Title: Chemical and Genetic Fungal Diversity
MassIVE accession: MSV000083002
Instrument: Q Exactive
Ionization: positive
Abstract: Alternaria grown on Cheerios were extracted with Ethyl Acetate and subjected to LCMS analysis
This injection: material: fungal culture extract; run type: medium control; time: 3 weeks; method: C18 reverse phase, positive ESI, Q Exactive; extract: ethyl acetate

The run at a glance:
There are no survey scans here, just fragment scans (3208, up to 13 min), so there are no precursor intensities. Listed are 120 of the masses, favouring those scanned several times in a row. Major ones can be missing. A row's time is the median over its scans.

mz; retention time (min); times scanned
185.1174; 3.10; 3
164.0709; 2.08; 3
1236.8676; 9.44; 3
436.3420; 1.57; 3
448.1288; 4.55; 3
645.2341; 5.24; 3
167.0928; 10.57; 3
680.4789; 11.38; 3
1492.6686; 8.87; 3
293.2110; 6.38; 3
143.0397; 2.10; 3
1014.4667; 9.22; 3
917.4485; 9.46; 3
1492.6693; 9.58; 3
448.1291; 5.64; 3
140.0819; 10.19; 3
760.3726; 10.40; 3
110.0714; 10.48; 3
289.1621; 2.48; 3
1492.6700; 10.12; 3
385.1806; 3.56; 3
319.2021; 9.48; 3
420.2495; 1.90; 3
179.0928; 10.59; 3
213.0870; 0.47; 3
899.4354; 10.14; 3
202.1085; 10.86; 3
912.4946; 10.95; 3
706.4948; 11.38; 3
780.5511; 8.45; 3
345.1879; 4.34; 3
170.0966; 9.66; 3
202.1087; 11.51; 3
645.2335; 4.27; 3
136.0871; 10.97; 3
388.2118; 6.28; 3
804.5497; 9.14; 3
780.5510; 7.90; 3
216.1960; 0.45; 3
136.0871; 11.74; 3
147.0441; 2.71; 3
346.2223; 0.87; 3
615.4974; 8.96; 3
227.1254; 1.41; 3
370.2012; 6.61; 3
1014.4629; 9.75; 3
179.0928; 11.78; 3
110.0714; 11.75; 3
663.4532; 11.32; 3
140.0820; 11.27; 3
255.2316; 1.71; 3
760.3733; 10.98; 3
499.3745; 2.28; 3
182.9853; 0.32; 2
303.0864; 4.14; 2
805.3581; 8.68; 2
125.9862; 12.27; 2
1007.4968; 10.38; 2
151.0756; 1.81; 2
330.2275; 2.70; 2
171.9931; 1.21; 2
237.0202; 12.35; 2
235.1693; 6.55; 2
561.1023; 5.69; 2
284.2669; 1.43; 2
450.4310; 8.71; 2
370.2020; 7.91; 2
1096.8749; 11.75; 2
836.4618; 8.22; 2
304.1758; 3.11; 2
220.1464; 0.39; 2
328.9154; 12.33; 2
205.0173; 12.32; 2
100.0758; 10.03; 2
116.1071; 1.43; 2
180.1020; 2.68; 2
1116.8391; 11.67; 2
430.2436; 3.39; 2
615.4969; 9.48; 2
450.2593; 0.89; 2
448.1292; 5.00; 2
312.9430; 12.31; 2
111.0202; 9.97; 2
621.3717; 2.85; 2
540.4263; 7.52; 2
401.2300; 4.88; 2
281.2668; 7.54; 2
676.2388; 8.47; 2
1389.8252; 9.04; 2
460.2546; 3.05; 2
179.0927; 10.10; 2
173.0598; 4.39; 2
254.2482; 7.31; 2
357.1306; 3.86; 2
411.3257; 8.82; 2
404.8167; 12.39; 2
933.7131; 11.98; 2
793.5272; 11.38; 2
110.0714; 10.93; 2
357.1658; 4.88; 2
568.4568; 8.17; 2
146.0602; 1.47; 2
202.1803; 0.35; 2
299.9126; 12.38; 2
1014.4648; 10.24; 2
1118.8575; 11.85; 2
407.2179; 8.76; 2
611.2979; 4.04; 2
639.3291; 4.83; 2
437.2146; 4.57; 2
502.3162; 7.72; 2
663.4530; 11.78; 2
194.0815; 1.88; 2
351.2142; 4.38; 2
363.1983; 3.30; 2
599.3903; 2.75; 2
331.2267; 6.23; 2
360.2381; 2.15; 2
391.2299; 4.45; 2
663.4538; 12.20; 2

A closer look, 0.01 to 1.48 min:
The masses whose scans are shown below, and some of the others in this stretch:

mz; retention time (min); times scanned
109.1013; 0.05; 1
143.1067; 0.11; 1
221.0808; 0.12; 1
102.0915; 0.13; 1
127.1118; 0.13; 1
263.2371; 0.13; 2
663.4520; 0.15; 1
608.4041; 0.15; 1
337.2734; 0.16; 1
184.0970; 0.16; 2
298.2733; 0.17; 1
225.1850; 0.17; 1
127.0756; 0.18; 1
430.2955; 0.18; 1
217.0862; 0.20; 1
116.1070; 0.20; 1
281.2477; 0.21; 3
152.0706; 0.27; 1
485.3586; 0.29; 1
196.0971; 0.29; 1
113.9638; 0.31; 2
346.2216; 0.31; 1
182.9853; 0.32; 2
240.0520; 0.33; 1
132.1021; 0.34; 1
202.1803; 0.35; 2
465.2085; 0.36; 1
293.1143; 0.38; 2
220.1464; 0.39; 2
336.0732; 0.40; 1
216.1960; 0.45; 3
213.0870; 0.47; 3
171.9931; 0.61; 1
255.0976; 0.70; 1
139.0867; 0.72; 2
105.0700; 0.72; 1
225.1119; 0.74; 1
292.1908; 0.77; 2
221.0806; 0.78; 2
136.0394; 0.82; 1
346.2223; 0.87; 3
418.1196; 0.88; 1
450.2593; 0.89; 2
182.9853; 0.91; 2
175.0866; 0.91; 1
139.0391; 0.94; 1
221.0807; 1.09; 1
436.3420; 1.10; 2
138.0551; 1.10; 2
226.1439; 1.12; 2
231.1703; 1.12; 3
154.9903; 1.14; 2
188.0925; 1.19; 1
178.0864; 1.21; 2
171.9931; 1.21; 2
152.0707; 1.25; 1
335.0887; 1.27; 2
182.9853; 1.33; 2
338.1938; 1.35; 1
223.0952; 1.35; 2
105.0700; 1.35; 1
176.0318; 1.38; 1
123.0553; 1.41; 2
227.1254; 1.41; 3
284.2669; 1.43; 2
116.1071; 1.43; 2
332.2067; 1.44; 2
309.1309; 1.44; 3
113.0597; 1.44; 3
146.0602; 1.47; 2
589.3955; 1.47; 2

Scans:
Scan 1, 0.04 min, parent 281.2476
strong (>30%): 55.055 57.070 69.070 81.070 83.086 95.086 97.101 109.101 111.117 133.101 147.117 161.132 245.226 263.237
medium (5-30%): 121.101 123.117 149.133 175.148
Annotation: Assigned ions: 245.226 C18H29+, 97.101 C7H13+, 83.086 C6H11+, 69.070 C5H9+. Composition C18H33O2+; not identified further. Class: Fatty Acyls.

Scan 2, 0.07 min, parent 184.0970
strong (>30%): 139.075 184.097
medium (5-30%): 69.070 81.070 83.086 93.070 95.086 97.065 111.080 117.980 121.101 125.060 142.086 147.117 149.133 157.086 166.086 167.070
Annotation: Fragment formulas: 167.070 C9H11O3+, 139.075 C8H11O2+, 125.060 C7H9O2+. C9H14NO3+; most likely C9H13NO3 as [M+H]+. No structure assigned.
Structure candidates for C9H13NO3 [M+H]+, most likely first: 3-Aipta, CC(=O)C1=C(O)C(C(C)C)NC1=O 0.19 | none of these 0.81

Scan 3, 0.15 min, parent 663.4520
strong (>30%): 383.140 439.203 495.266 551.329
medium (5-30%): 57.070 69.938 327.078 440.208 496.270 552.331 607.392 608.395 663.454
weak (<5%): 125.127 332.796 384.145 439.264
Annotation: Fragment formulas: 495.266 C30H40O4P+, 439.203 C26H32O4P+. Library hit: Tris(2,4-di-tert-butylphenyl)phosphate; C42H63O4P; [M+H]+; CC(C)(C)c1ccc(OP(=O)(Oc2ccc(C(C)(C)C)cc2C(C)(C)C)Oc2ccc(C(C)(C)C)cc2C(C)(C)C)c(C(C)(C)C)c1.

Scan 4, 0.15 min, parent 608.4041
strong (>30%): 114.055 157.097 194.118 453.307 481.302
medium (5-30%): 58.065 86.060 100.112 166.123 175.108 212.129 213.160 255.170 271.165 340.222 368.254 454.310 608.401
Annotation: Assigned ions: 453.307 C23H41N4O5+, 194.118 C11H16NO2+. C31H54N5O7+; most likely C31H53N5O7 as [M+H]+. No structure assigned. Class: Peptidomimetics.
Structure candidates for C31H53N5O7 [M+H]+, most likely first: CCC(C)C1NC(=O)C2CCCN2C(=O)C(C(C)CC)OC(=O)CCNC(=O)C(C)N(C)C(=O)C(C(C)CC)N(C)C1=O 0.07 | CCC(C)C1N=C(O)C2CCCN2C(=O)C(CC(C)C)OC(=O)CCN=C(O)C(C)N(C)C(=O)C(C(C)CC)N(C)C1=O 0.06 | none of these 0.87

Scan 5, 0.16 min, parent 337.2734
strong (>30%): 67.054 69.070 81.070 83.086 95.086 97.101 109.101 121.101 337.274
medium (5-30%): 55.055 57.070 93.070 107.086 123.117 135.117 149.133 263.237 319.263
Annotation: Fragment formulas: 109.101 C8H13+, 95.086 C7H11+, 83.086 C6H11+, 81.070 C6H9+. Composition C21H37O3+; not identified further.

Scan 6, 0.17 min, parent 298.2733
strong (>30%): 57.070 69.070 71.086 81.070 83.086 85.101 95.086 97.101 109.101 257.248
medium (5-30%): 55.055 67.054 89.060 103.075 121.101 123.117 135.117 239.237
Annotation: Fragment formulas: 257.248 C16H33O2+, 95.086 C7H11+, 71.086 C5H11+, 57.070 C4H9+. Composition C18H36NO2+; not identified further.

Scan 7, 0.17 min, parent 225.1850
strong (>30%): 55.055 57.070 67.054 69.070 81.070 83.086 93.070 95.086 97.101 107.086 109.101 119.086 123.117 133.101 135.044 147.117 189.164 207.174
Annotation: Assigned ions: 189.164 C14H21+, 95.086 C7H11+. Composition C14H25O2+; not identified further.

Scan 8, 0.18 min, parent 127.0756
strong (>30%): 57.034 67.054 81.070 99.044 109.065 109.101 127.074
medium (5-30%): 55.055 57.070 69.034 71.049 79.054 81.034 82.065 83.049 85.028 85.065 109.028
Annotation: Peaks explained: 109.065 C7H9O+, 99.044 C5H7O2+, 81.070 C6H9+, 81.034 C5H5O+, 67.054 C5H7+, 57.034 C3H5O+. Composition C7H11O2+; not identified further.

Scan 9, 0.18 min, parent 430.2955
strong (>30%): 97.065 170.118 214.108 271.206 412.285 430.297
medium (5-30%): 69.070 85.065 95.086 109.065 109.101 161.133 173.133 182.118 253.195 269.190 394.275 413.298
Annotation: The precursor loses H2O (water) to 412.285. [M+H]+ of C26H39NO4; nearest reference CCC(C)c1c(O)c(C(=O)C2C3C(C)CC(C)CC3C=CC2C2(C)OC2C)c(O)n1C, or a close isomer.

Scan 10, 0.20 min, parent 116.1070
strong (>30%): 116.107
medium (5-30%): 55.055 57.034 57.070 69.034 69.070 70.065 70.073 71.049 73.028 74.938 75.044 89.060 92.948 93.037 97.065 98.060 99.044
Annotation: Assigned ions: 70.065 C4H8N+, 69.070 C5H9+, 57.070 C4H9+. Composition C6H14NO+; not identified further.

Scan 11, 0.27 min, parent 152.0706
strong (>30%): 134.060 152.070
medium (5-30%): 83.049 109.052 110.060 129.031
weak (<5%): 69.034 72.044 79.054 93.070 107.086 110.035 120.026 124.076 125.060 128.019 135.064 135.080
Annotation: Assigned ions: 134.060 C8H8NO+, 110.060 C6H8NO+, 83.049 C5H7O+. Composition C8H10NO2+; not identified further.

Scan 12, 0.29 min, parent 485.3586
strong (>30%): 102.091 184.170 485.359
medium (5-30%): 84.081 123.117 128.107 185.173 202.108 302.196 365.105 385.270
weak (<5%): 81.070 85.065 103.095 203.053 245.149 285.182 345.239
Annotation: Fragment formulas: 385.270 C20H37N2O5+, 302.196 C15H28NO5+, 184.170 C11H22NO+, 123.117 C9H15+, 102.091 C5H12NO+, 84.081 C5H10N+. C26H49N2O6+; most likely C26H48N2O6 as [M+H]+. No structure assigned.
Structure candidates for C26H48N2O6 [M+H]+, most likely first: CC1(C)CC(OC(=O)CCC(=O)OC2CC(C)(C)N(CCO)C(C)(C)C2)CC(C)(C)N1CCO 0.49 | CCON1C(C)(C)CC(OC(=O)CCC(=O)OC2CC(C)(C)N(OCC)C(C)(C)C2)CC1(C)C 0.05 | none of these 0.46

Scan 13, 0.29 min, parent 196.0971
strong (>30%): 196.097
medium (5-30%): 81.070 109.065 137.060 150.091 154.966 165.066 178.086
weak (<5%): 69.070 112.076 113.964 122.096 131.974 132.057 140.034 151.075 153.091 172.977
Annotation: Assigned ions: 178.086 C10H12NO2+, 150.091 C9H12NO+, 137.060 C8H9O2+, 81.070 C6H9+. Composition C10H14NO3+; not identified further.

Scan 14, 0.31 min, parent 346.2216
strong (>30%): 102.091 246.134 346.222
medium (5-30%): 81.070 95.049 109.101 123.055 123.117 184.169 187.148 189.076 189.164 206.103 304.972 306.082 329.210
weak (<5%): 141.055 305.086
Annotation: Fragments: 246.134 C11H20NO5+, 102.091 C5H12NO+. C17H32NO6+; most likely C17H31NO6 as [M+H]+. No structure assigned.
Structure candidates for C17H31NO6 [M+H]+, most likely first: CC1(C)CC(O)CC(C)(C)N1CCOC(=O)CCC(=O)OCCO (in silico) 0.16 | COC(=O)CC(OCCN1C(C)(C)CC(O)CC1(C)C)C(=O)OC 0.03 | none of these 0.81

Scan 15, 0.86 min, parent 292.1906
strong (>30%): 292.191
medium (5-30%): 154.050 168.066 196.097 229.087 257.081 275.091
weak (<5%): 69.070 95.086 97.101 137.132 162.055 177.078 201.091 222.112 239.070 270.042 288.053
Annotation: Fragments: 222.112 C12H16NO3+, 196.097 C10H14NO3+, 168.066 C8H10NO3+, 154.050 C7H8NO3+. C17H26NO3+; most likely C17H25NO3 as [M+H]+. No structure assigned.

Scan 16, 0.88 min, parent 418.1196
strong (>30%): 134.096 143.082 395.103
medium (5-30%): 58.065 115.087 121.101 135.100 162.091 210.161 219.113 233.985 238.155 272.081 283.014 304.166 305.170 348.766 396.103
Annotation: Low-mass fragments fit 143.082 C6H11N2O2+, 134.096 C9H12N+, 121.101 C9H13+, 115.087 C5H11N2O+, 58.065 C3H8N+.

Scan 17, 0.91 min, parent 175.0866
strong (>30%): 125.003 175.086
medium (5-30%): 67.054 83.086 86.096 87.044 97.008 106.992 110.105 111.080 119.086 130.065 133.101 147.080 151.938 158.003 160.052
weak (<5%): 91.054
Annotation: Neutral losses: CH3NO to 130.065. Fragment formulas: 130.065 C9H8N+, 119.086 C9H11+, 91.054 C7H7+, 67.054 C5H7+. Best ion formula, uncertain: C10H11N2O+.

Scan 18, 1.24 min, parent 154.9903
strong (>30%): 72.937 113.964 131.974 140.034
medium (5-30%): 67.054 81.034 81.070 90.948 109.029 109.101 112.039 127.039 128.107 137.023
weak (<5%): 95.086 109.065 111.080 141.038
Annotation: Probably not a sample metabolite as such: iron adduct ion, FeC4H7N2O+.

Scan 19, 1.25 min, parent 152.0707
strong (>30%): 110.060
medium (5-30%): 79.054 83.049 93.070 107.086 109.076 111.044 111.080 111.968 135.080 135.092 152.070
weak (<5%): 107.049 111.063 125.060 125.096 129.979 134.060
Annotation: Neutral losses: C2H2O to 110.060. C8H10NO2+; most likely C8H9NO2 as [M+H]+. No structure assigned.
Structure candidates for C8H9NO2 [M+H]+, most likely first: Acetaminophen, CC(=O)Nc1ccc(O)cc1 0.36 | 3-Acetamidophenol, CC(=O)Nc1cccc(O)c1 0.06 | none of these 0.58

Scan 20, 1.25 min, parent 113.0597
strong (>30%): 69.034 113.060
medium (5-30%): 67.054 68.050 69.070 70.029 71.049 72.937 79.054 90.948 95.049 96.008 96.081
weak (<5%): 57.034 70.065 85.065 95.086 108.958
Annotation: Neutral losses: H2O to 95.049, C2H2O to 71.049, CH2O2 to 67.054. Fragments: 95.049 C6H7O+, 85.065 C5H9O+, 71.049 C4H7O+, 69.070 C5H9+, 69.034 C4H5O+, 67.054 C5H7+. Tentatively (Hydroxyethyl)methacrylate, C=C(C)C(=O)OCCO (C6H10O3, [M+H-H2O]+).
Structure candidates for C6H10O3 [M+H-H2O]+, most likely first: (Hydroxyethyl)methacrylate, C=C(C)C(=O)OCCO 0.63 | none of these 0.37

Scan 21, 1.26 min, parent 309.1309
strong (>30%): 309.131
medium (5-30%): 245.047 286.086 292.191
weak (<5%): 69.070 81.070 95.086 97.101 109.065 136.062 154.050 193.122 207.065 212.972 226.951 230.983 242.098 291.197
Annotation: Best ion formula, uncertain: C14H22NaO6+. A better scan would help confirm this.

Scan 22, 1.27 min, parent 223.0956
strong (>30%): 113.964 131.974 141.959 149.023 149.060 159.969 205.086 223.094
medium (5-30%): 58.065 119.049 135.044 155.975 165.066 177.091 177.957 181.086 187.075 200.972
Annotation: Neutral losses: H2O to 205.086, 2 H2O to 187.075, C2H2O to 181.086, CH2O2 to 177.091. Low-mass fragments fit 58.065 C3H8N+.

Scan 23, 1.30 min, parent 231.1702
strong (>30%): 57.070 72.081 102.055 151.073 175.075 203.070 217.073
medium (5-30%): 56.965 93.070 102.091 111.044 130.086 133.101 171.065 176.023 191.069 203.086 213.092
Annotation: Composition C11H23N2O3+; not identified further. A better scan would help confirm this.

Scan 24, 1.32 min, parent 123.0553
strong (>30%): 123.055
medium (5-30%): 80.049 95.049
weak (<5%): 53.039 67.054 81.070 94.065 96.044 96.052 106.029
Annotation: Neutral losses: HNCO to 80.049. Fragments: 96.044 C5H6NO+, 80.049 C5H6N+. Composition C6H7N2O+; not identified further.

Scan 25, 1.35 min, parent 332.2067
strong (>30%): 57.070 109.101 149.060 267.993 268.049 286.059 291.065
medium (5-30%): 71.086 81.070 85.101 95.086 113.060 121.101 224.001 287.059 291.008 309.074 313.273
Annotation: Best ion formula, uncertain: C16H30NO6+. A better scan would help confirm this. Much of the strong signal is not assigned to this ion.

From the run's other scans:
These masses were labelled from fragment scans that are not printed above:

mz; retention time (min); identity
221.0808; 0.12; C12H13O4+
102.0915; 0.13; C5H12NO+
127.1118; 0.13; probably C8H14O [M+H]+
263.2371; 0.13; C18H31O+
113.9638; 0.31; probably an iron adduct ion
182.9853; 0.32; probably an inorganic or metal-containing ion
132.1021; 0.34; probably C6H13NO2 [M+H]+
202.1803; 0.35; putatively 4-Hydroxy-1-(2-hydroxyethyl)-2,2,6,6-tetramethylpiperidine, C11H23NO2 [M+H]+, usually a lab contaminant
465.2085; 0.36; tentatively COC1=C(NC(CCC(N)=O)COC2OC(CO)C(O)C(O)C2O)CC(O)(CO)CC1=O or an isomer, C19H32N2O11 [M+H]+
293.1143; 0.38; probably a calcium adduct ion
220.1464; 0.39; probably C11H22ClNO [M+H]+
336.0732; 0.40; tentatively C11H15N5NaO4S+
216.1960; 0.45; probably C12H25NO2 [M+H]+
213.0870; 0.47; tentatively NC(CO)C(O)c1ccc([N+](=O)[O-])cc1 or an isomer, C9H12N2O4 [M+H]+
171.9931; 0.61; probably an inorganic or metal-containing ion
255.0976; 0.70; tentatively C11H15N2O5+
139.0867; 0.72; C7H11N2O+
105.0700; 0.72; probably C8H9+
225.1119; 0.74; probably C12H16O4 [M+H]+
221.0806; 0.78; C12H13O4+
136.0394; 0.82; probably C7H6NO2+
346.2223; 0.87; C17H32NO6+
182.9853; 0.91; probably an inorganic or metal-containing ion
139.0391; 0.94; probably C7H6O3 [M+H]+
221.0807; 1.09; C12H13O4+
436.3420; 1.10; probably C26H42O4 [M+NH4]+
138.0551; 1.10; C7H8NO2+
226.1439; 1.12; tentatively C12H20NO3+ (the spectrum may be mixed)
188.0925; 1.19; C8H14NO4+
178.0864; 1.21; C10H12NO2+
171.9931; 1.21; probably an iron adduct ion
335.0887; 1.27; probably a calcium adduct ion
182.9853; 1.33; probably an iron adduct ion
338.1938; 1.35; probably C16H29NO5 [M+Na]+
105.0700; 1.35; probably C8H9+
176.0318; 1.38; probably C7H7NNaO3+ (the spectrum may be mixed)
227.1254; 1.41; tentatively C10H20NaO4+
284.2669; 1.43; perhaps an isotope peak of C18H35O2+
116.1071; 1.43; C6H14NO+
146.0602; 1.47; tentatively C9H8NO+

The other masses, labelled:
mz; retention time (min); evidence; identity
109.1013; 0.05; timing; probably [M+H-H2O]+ of the molecule that gives 127.1118 (C8H14O)
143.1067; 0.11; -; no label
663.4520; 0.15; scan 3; putatively Tris(2,4-di-tert-butylphenyl)phosphate, C42H63O4P [M+H]+, usually a lab contaminant
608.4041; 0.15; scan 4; probably C31H53N5O7 [M+H]+
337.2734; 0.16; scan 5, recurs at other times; C21H37O3+ (perhaps background, or a peak's tail)
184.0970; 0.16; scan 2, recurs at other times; probably C9H13NO3 [M+H]+ (perhaps background, or a peak's tail)
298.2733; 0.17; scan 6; C18H36NO2+
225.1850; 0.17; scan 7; C14H25O2+
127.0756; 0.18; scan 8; C7H11O2+
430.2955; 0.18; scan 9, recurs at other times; tentatively CCC(C)c1c(O)c(C(=O)C2C3C(C)CC(C)CC3C=CC2C2(C)OC2C)c(O)n1C or an isomer, C26H39NO4 [M+H]+ (perhaps background, or a peak's tail)
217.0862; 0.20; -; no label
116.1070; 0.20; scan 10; C6H14NO+
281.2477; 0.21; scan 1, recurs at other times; C18H33O2+ (perhaps background, or a peak's tail)
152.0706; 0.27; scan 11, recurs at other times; C8H10NO2+ (perhaps background, or a peak's tail)
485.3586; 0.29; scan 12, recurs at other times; probably C26H48N2O6 [M+H]+ (perhaps background, or a peak's tail)
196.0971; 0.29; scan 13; C10H14NO3+
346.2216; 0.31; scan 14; probably C17H31NO6 [M+H]+
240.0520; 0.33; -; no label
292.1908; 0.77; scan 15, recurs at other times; probably C17H25NO3 [M+H]+ (perhaps background, or a peak's tail)
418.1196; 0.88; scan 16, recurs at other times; no label (perhaps background, or a peak's tail)
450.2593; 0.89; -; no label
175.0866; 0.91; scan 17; tentatively C10H11N2O+
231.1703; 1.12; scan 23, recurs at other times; probably C11H23N2O3+ (perhaps background, or a peak's tail)
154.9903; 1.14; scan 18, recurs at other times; probably an iron adduct ion (perhaps background, or a peak's tail)
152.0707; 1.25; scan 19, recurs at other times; probably C8H9NO2 [M+H]+ (perhaps background, or a peak's tail)
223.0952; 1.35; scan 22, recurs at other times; no label (perhaps background, or a peak's tail)
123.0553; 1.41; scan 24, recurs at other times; probably C6H7N2O+ (perhaps background, or a peak's tail)
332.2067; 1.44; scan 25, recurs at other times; tentatively C16H30NO6+ (the spectrum may be mixed) (perhaps background, or a peak's tail)
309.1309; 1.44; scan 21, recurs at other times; tentatively C14H22NaO6+ (perhaps background, or a peak's tail)
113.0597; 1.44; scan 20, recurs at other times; tentatively (Hydroxyethyl)methacrylate, C6H10O3 [M+H-H2O]+, usually a lab contaminant (perhaps background, or a peak's tail)
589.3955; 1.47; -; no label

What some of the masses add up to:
- At 0.13 min, 2 masses probably come from one molecule, C8H14O: 127.1118 [M+H]+ and 109.1013 [M+H-H2O]+.